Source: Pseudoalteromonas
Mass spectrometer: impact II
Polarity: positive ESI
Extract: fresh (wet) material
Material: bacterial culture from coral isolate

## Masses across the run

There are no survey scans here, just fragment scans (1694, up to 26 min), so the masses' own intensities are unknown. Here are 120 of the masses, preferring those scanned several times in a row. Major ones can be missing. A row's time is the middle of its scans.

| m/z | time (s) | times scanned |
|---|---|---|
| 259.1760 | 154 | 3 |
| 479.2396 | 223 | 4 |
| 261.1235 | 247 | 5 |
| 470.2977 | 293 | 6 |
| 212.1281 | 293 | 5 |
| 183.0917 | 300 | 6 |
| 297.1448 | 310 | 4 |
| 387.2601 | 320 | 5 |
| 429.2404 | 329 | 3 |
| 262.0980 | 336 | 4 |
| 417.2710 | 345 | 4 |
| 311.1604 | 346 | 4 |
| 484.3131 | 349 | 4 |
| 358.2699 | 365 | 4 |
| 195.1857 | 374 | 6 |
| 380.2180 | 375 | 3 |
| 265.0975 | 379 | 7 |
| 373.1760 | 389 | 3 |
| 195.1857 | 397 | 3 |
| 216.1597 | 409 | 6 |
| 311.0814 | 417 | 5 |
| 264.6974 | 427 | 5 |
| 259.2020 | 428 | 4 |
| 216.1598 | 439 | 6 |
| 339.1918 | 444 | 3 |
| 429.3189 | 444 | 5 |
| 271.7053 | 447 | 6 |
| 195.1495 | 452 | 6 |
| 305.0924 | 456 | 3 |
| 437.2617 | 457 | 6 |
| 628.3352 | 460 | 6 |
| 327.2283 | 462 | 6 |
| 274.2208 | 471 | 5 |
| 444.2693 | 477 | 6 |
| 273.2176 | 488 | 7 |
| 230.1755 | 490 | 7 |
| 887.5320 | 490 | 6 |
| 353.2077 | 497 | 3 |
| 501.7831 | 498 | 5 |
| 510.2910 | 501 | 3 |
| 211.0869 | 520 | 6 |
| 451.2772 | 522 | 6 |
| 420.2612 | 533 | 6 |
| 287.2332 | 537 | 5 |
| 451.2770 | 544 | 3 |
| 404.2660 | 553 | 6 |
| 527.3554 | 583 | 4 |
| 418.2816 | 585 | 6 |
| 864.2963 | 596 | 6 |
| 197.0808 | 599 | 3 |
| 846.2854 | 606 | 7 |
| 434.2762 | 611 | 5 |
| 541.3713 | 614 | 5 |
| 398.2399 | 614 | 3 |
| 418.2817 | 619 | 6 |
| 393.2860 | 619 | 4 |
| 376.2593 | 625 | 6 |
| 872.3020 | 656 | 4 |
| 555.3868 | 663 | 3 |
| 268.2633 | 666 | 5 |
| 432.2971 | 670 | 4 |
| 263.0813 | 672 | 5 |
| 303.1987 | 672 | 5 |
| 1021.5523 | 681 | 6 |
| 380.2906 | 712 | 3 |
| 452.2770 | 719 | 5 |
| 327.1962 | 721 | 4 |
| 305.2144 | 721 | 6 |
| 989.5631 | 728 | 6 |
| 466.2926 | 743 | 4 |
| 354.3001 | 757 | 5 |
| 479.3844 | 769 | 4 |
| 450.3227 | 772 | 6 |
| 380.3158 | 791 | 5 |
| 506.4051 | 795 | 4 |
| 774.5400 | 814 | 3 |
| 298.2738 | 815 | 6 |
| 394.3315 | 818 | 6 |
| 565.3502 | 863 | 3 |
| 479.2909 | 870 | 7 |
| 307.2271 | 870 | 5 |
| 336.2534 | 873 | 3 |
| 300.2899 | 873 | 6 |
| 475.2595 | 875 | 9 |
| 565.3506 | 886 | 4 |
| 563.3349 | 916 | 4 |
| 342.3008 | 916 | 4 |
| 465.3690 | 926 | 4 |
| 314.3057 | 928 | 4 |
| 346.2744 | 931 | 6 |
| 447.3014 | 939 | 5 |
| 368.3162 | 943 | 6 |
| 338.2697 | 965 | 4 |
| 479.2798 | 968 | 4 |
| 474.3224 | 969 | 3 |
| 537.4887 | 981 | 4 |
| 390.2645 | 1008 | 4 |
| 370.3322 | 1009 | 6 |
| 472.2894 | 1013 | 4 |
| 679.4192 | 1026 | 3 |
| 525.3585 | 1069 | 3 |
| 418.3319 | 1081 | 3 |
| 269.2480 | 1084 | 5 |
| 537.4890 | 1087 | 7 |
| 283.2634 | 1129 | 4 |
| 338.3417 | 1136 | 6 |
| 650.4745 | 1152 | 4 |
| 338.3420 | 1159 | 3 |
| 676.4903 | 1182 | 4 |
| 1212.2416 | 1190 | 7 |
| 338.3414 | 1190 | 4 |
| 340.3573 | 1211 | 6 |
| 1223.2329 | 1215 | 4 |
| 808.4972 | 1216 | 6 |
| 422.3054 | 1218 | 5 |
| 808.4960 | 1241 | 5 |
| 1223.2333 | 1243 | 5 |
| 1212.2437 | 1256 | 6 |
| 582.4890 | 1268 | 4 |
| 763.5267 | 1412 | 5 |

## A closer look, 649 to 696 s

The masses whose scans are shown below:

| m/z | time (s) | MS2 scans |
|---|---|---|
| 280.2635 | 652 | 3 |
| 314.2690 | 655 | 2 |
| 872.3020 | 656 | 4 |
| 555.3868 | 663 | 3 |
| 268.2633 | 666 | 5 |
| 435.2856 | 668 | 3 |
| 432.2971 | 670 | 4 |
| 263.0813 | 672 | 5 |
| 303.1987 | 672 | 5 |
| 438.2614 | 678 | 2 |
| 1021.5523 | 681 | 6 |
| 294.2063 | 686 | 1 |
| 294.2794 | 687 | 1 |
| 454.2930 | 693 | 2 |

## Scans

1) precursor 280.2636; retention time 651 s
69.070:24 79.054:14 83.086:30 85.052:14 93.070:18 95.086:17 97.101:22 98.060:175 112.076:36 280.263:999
Composition C18H34NO+; not identified further. Estimated probability 0.99.
Ranked candidates for C18H33NO [M+H]+:
15% CCCCCCC=CCCCCCCCC1=NCCO1 (in silico)
85% none of these
Assigned peaks:
69.070 C5H9+
79.054 C6H7+
83.086 C6H11+
93.070 C7H9+
95.086 C7H11+
97.101 C7H13+
98.060 C5H8NO+
112.076 C6H10NO+
280.263 C18H34NO+ precursor

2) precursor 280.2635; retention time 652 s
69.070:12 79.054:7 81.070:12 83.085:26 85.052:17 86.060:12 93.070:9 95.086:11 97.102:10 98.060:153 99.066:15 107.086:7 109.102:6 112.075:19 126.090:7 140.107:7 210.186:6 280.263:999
Composition C18H34NO+; not identified further. Estimated probability 0.99.
Ranked candidates for C18H33NO [M+H]+:
15% CCCCCCC=CCCCCCCCC1=NCCO1 (in silico)
85% none of these
Assigned peaks:
69.070 C5H9+
79.054 C6H7+
81.070 C6H9+
83.085 C6H11+
86.060 C4H8NO+
93.070 C7H9+
95.086 C7H11+
97.102 C7H13+
98.060 C5H8NO+
107.086 C8H11+
112.075 C6H10NO+
140.107 C8H14NO+
280.263 C18H34NO+ precursor

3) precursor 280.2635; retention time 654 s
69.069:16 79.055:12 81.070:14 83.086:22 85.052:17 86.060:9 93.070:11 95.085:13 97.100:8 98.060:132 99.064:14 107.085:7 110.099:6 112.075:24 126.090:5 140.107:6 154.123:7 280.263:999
Composition C18H34NO+; not identified further. Estimated probability 0.99.
Ranked candidates for C18H33NO [M+H]+:
15% CCCCCCC=CCCCCCCCC1=NCCO1 (in silico)
85% none of these
Assigned peaks:
69.069 C5H9+
79.055 C6H7+
81.070 C6H9+
83.086 C6H11+
86.060 C4H8NO+
93.070 C7H9+
95.085 C7H11+
97.100 C7H13+
98.060 C5H8NO+
107.085 C8H11+
112.075 C6H10NO+
140.107 C8H14NO+
154.123 C9H16NO+
280.263 C18H34NO+ precursor

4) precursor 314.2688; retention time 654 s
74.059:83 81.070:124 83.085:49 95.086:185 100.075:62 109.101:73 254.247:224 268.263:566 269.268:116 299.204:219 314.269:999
Composition C18H36NO3+; not identified further. Estimated probability 0.99.
Assigned peaks:
74.059 C3H8NO+
81.070 C6H9+
83.085 C6H11+
95.086 C7H11+
100.075 C5H10NO+
109.101 C8H13+
254.247 C16H32NO+ (C2H4O2 lost)
268.263 C17H34NO+ (CH2O2 lost)
314.269 C18H36NO3+ precursor

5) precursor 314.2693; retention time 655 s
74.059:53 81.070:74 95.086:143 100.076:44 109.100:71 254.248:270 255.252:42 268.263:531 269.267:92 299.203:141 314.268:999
Composition C18H36NO3+; not identified further. Estimated probability 0.99.
Assigned peaks:
74.059 C3H8NO+
81.070 C6H9+
95.086 C7H11+
100.076 C5H10NO+
254.248 C16H32NO+ (C2H4O2 lost)
268.263 C17H34NO+ (CH2O2 lost)
314.268 C18H36NO3+ precursor

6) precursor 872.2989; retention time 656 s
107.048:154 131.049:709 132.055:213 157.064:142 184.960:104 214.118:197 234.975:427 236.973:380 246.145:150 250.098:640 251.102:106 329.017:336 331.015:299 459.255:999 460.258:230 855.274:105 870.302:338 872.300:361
Neutral losses: NH3 to 855.274. Low-mass fragments fit 132.055 C7H6N3+.

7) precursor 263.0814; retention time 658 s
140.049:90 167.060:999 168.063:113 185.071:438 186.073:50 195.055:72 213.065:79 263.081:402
Composition C16H11N2O2+; not identified further. Estimated probability 1.00.
Assigned peaks:
140.049 C10H6N+
167.060 C11H7N2+ (C5H4O2 lost)
195.055 C12H7N2O+ (C4H4O lost)
213.065 C12H9N2O2+ (C4H2 lost)
263.081 C16H11N2O2+ precursor

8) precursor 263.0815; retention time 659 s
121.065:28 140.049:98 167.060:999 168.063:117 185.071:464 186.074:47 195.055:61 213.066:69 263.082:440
Composition C16H11N2O2+; not identified further. Estimated probability 1.00.
Assigned peaks:
140.049 C10H6N+
167.060 C11H7N2+ (C5H4O2 lost)
195.055 C12H7N2O+ (C4H4O lost)
213.066 C12H9N2O2+ (C4H2 lost)
263.082 C16H11N2O2+ precursor

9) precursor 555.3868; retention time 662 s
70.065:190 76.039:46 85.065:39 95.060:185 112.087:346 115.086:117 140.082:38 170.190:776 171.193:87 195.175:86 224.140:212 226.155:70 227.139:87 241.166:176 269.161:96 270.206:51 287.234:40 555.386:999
Low-mass fragments fit 170.190 C11H24N+, 115.086 C5H11N2O+, 112.087 C5H10N3+, 95.060 C5H7N2+, 85.065 C5H9O+, 76.039 C2H6NO2+, 70.065 C4H8N+. Often a marker: 70.065 (proline immonium); isomers are possible. Tentative formulas, best first: C27H51N6O6+ 0.08.

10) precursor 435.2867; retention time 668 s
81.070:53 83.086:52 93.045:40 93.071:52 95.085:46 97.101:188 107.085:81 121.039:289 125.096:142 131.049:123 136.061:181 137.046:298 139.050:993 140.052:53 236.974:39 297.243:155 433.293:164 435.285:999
Low-mass fragments fit 139.050 C6H7N2O2+, 107.085 C8H11+, 97.101 C7H13+, 93.071 C7H9+, 83.086 C6H11+, 81.070 C6H9+.

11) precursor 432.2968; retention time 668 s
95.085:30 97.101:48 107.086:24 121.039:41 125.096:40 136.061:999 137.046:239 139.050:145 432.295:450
Likely formula C23H37N5O3 ([M+H]+, ion C23H38N5O3+). Estimated probability 0.95. Likely class: Imidazopyrimidines.
Ranked candidates for C23H37N5O3 [M+H]+:
13% O=C(O)CCCCCCCCCCCCCCCCC(=O)Nc1ncnc2nc[nH]c12 (in silico)
5% 9-(6-aminopurin-9-yl)-8-oxooctadecanoic acid, CCCCCCCCCC(C(=O)CCCCCCC(=O)O)n1cnc2c(N)ncnc21
3% 10-(6-aminopurin-9-yl)-8-oxooctadecanoic acid, CCCCCCCCC(CC(=O)CCCCCCC(=O)O)n1cnc2c(N)ncnc21
79% none of these
Assigned peaks:
97.101 C7H13+
121.039 C6H5N2O+
136.061 C5H6N5+
137.046 C5H5N4O+
139.050 C6H7N2O2+
432.295 C23H38N5O3+ precursor

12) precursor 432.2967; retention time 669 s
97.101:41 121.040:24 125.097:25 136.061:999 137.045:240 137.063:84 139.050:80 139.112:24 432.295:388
Likely formula C23H37N5O3 ([M+H]+, ion C23H38N5O3+). Estimated probability 0.94. Likely class: Imidazopyrimidines.
Ranked candidates for C23H37N5O3 [M+H]+:
13% O=C(O)CCCCCCCCCCCCCCCCC(=O)Nc1ncnc2nc[nH]c12 (in silico)
5% 9-(6-aminopurin-9-yl)-8-oxooctadecanoic acid, CCCCCCCCCC(C(=O)CCCCCCC(=O)O)n1cnc2c(N)ncnc21
3% 10-(6-aminopurin-9-yl)-8-oxooctadecanoic acid, CCCCCCCCC(CC(=O)CCCCCCC(=O)O)n1cnc2c(N)ncnc21
79% none of these
Assigned peaks:
97.101 C7H13+
136.061 C5H6N5+
137.045 C5H5N4O+
432.295 C23H38N5O3+ precursor

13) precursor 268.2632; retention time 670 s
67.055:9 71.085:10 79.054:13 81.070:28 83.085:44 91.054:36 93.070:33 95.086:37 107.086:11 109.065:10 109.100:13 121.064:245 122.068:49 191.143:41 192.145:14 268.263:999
Ion formula probably C17H34NO+.

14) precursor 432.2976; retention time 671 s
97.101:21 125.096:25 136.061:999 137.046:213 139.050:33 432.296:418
Likely formula C23H37N5O3 ([M+H]+, ion C23H38N5O3+). Estimated probability 0.96. Likely class: Imidazopyrimidines.
Ranked candidates for C23H37N5O3 [M+H]+:
13% O=C(O)CCCCCCCCCCCCCCCCC(=O)Nc1ncnc2nc[nH]c12 (in silico)
5% 9-(6-aminopurin-9-yl)-8-oxooctadecanoic acid, CCCCCCCCCC(C(=O)CCCCCCC(=O)O)n1cnc2c(N)ncnc21
3% 10-(6-aminopurin-9-yl)-8-oxooctadecanoic acid, CCCCCCCCC(CC(=O)CCCCCCC(=O)O)n1cnc2c(N)ncnc21
79% none of these
Assigned peaks:
136.061 C5H6N5+
137.046 C5H5N4O+
432.296 C23H38N5O3+ precursor

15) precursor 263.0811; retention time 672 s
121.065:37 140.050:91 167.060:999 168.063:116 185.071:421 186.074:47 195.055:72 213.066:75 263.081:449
[M+H]+ of C16H10N2O2; best candidate, uncertain: furan-2-yl(9H-pyrido[3,4-b]indol-1-yl)methanone, O=C(c1ccco1)c1nccc2c1[nH]c1ccccc12. Estimated probability 0.66.
Ranked candidates for C16H10N2O2 [M+H]+:
66% furan-2-yl(9H-pyrido[3,4-b]indol-1-yl)methanone, O=C(c1ccco1)c1nccc2c1[nH]c1ccccc12
3% furan-2-yl(pyrrolo[1,2-a]quinoxalin-4-yl)methanone, O=C(c1ccco1)c1nc2ccccc2n2cccc12
31% none of these
Assigned peaks:
140.050 C10H6N+
167.060 C11H7N2+ (C5H4O2 lost)
195.055 C12H7N2O+ (C4H4O lost)
213.066 C12H9N2O2+ (C4H2 lost)
263.081 C16H11N2O2+ precursor

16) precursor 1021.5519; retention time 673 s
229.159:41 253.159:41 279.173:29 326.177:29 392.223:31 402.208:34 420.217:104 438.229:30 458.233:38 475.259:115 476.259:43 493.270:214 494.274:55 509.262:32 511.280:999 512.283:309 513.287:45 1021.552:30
Composition C58H77N4O12+; not identified further. Estimated probability 0.96.
Assigned peaks:
229.159 C16H21O+
253.159 C18H21O+
511.280 C29H39N2O6+
1021.552 C58H77N4O12+ precursor

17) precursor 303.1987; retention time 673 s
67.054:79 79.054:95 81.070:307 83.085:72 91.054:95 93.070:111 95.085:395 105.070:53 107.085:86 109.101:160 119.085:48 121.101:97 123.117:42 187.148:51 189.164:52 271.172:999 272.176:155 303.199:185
Neutral losses: CH4O to 271.172. Tentative formulas, best first: C16H31O3S+ 0.78. If C16H31O3S+: assigned ions: 271.172 C15H27O2S+, 189.164 C14H21+, 187.148 C14H19+, 123.117 C9H15+, 121.101 C9H13+, 119.085 C9H11+, 109.101 C8H13+, 107.085 C8H11+, 105.070 C8H9+, 95.085 C7H11+, 93.070 C7H9+, 91.054 C7H7+, 83.085 C6H11+, 81.070 C6H9+, 79.054 C6H7+, 67.054 C5H7+.

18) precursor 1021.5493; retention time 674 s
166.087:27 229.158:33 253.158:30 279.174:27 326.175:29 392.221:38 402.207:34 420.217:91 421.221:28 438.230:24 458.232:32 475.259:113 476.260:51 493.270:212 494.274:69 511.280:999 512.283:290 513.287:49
Composition C58H77N4O12+; not identified further. Estimated probability 0.96.
Assigned peaks:
420.217 C26H30NO4+
511.280 C29H39N2O6+

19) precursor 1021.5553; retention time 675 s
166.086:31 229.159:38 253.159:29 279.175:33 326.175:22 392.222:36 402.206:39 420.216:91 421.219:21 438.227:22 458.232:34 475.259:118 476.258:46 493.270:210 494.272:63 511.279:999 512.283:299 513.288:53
Composition C58H77N4O12+; not identified further. Estimated probability 0.96.
Assigned peaks:
420.216 C26H30NO4+
511.279 C29H39N2O6+

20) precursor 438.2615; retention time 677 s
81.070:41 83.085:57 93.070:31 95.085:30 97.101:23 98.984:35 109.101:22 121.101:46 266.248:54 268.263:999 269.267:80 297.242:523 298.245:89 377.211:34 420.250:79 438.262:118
LPE 15:1, C20H40NO7P, [M+H]+; lysophosphatidylethanolamine by its class-specific fragments. Double-bond position and branching are not determined.
Assigned peaks:
81.070 C6H9+
83.085 C6H11+
121.101 C9H13+
266.248 C17H32NO+
268.263 C17H34NO+
297.242 C18H33O3+
420.250 C20H39NO6P+ (H2O lost)
438.262 C20H41NO7P+ precursor

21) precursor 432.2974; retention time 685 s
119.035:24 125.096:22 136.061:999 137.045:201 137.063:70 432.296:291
Likely formula C23H37N5O3 ([M+H]+, ion C23H38N5O3+). Estimated probability 0.92.
Ranked candidates for C23H37N5O3 [M+H]+:
15% O=C(O)CCCCCCCCCCCCCCCCC(=O)Nc1ncnc2nc[nH]c12 (in silico)
85% none of these
Assigned peaks:
136.061 C5H6N5+
137.045 C5H5N4O+
432.296 C23H38N5O3+ precursor

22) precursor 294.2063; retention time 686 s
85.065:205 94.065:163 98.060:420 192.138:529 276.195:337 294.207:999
Likely formula C17H27NO3 ([M+H]+, ion C17H28NO3+). Estimated probability 0.89.
Ranked candidates for C17H27NO3 [M+H]+:
12% CC(C)(C)c1ccc(C(C)(C)O)c(=O)n1CC1CCCO1
3% 2-[methyl(oxan-4-yl)amino]-1-(4-propoxyphenyl)ethanol, CCCOc1ccc(C(O)CN(C)C2CCOCC2)cc1
85% none of these
Assigned peaks:
85.065 C5H9O+
94.065 C6H8N+
98.060 C5H8NO+
192.138 C12H18NO+
276.195 C17H26NO2+ (H2O lost)
294.207 C17H28NO3+ precursor

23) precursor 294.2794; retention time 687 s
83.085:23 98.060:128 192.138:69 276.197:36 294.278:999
Composition C19H36NO+; not identified further. Estimated probability 0.98.
Ranked candidates for C19H35NO [M+H]+:
17% N-(7-methyltridecan-7-yl)pent-4-ynamide, C#CCCC(=O)NC(C)(CCCCCC)CCCCCC
3% 2-methylidene-4-pentadecyl-3H-1,3-oxazole, C=C1NC(CCCCCCCCCCCCCCC)=CO1
80% none of these
Assigned peaks:
83.085 C6H11+
98.060 C5H8NO+
294.278 C19H36NO+ precursor

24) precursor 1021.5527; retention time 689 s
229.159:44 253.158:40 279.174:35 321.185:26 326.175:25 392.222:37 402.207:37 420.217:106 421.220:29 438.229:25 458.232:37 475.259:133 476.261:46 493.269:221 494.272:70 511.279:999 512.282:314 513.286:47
Composition C58H77N4O12+; not identified further. Estimated probability 0.96.
Assigned peaks:
229.159 C16H21O+
511.279 C29H39N2O6+

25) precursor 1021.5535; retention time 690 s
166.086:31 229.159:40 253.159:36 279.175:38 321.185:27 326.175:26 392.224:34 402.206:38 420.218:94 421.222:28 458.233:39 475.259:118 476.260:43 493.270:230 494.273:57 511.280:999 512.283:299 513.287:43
Composition C58H77N4O12+; not identified further. Estimated probability 0.96.
Assigned peaks:
511.280 C29H39N2O6+

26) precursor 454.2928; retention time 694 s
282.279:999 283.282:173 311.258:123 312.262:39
Likely the lipid LPE 16:0 (C21H44NO7P, [M+H]+). A better scan would help confirm this. Estimated probability 0.80.
Assigned peaks:
282.279 C18H36NO+
311.258 C19H35O3+

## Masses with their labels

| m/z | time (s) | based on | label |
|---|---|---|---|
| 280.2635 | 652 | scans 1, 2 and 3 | C18H34NO+ |
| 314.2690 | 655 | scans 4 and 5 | C18H36NO3+ |
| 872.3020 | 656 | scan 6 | unlabelled |
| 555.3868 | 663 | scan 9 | unlabelled |
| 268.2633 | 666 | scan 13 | tentatively C17H34NO+ |
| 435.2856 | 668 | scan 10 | unlabelled |
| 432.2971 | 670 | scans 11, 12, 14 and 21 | probably C23H37N5O3 [M+H]+ |
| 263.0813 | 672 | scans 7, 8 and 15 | tentatively furan-2-yl(9H-pyrido[3,4-b]indol-1-yl)methanone, C16H10N2O2 [M+H]+ |
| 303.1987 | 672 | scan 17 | unlabelled |
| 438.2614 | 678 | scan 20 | LPE 15:1, C20H40NO7P [M+H]+ |
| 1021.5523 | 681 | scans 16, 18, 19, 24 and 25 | C58H77N4O12+ |
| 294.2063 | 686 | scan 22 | probably C17H27NO3 [M+H]+ |
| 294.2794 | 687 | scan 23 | C19H36NO+ |
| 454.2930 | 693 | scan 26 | likely LPE 16:0, C21H44NO7P [M+H]+ |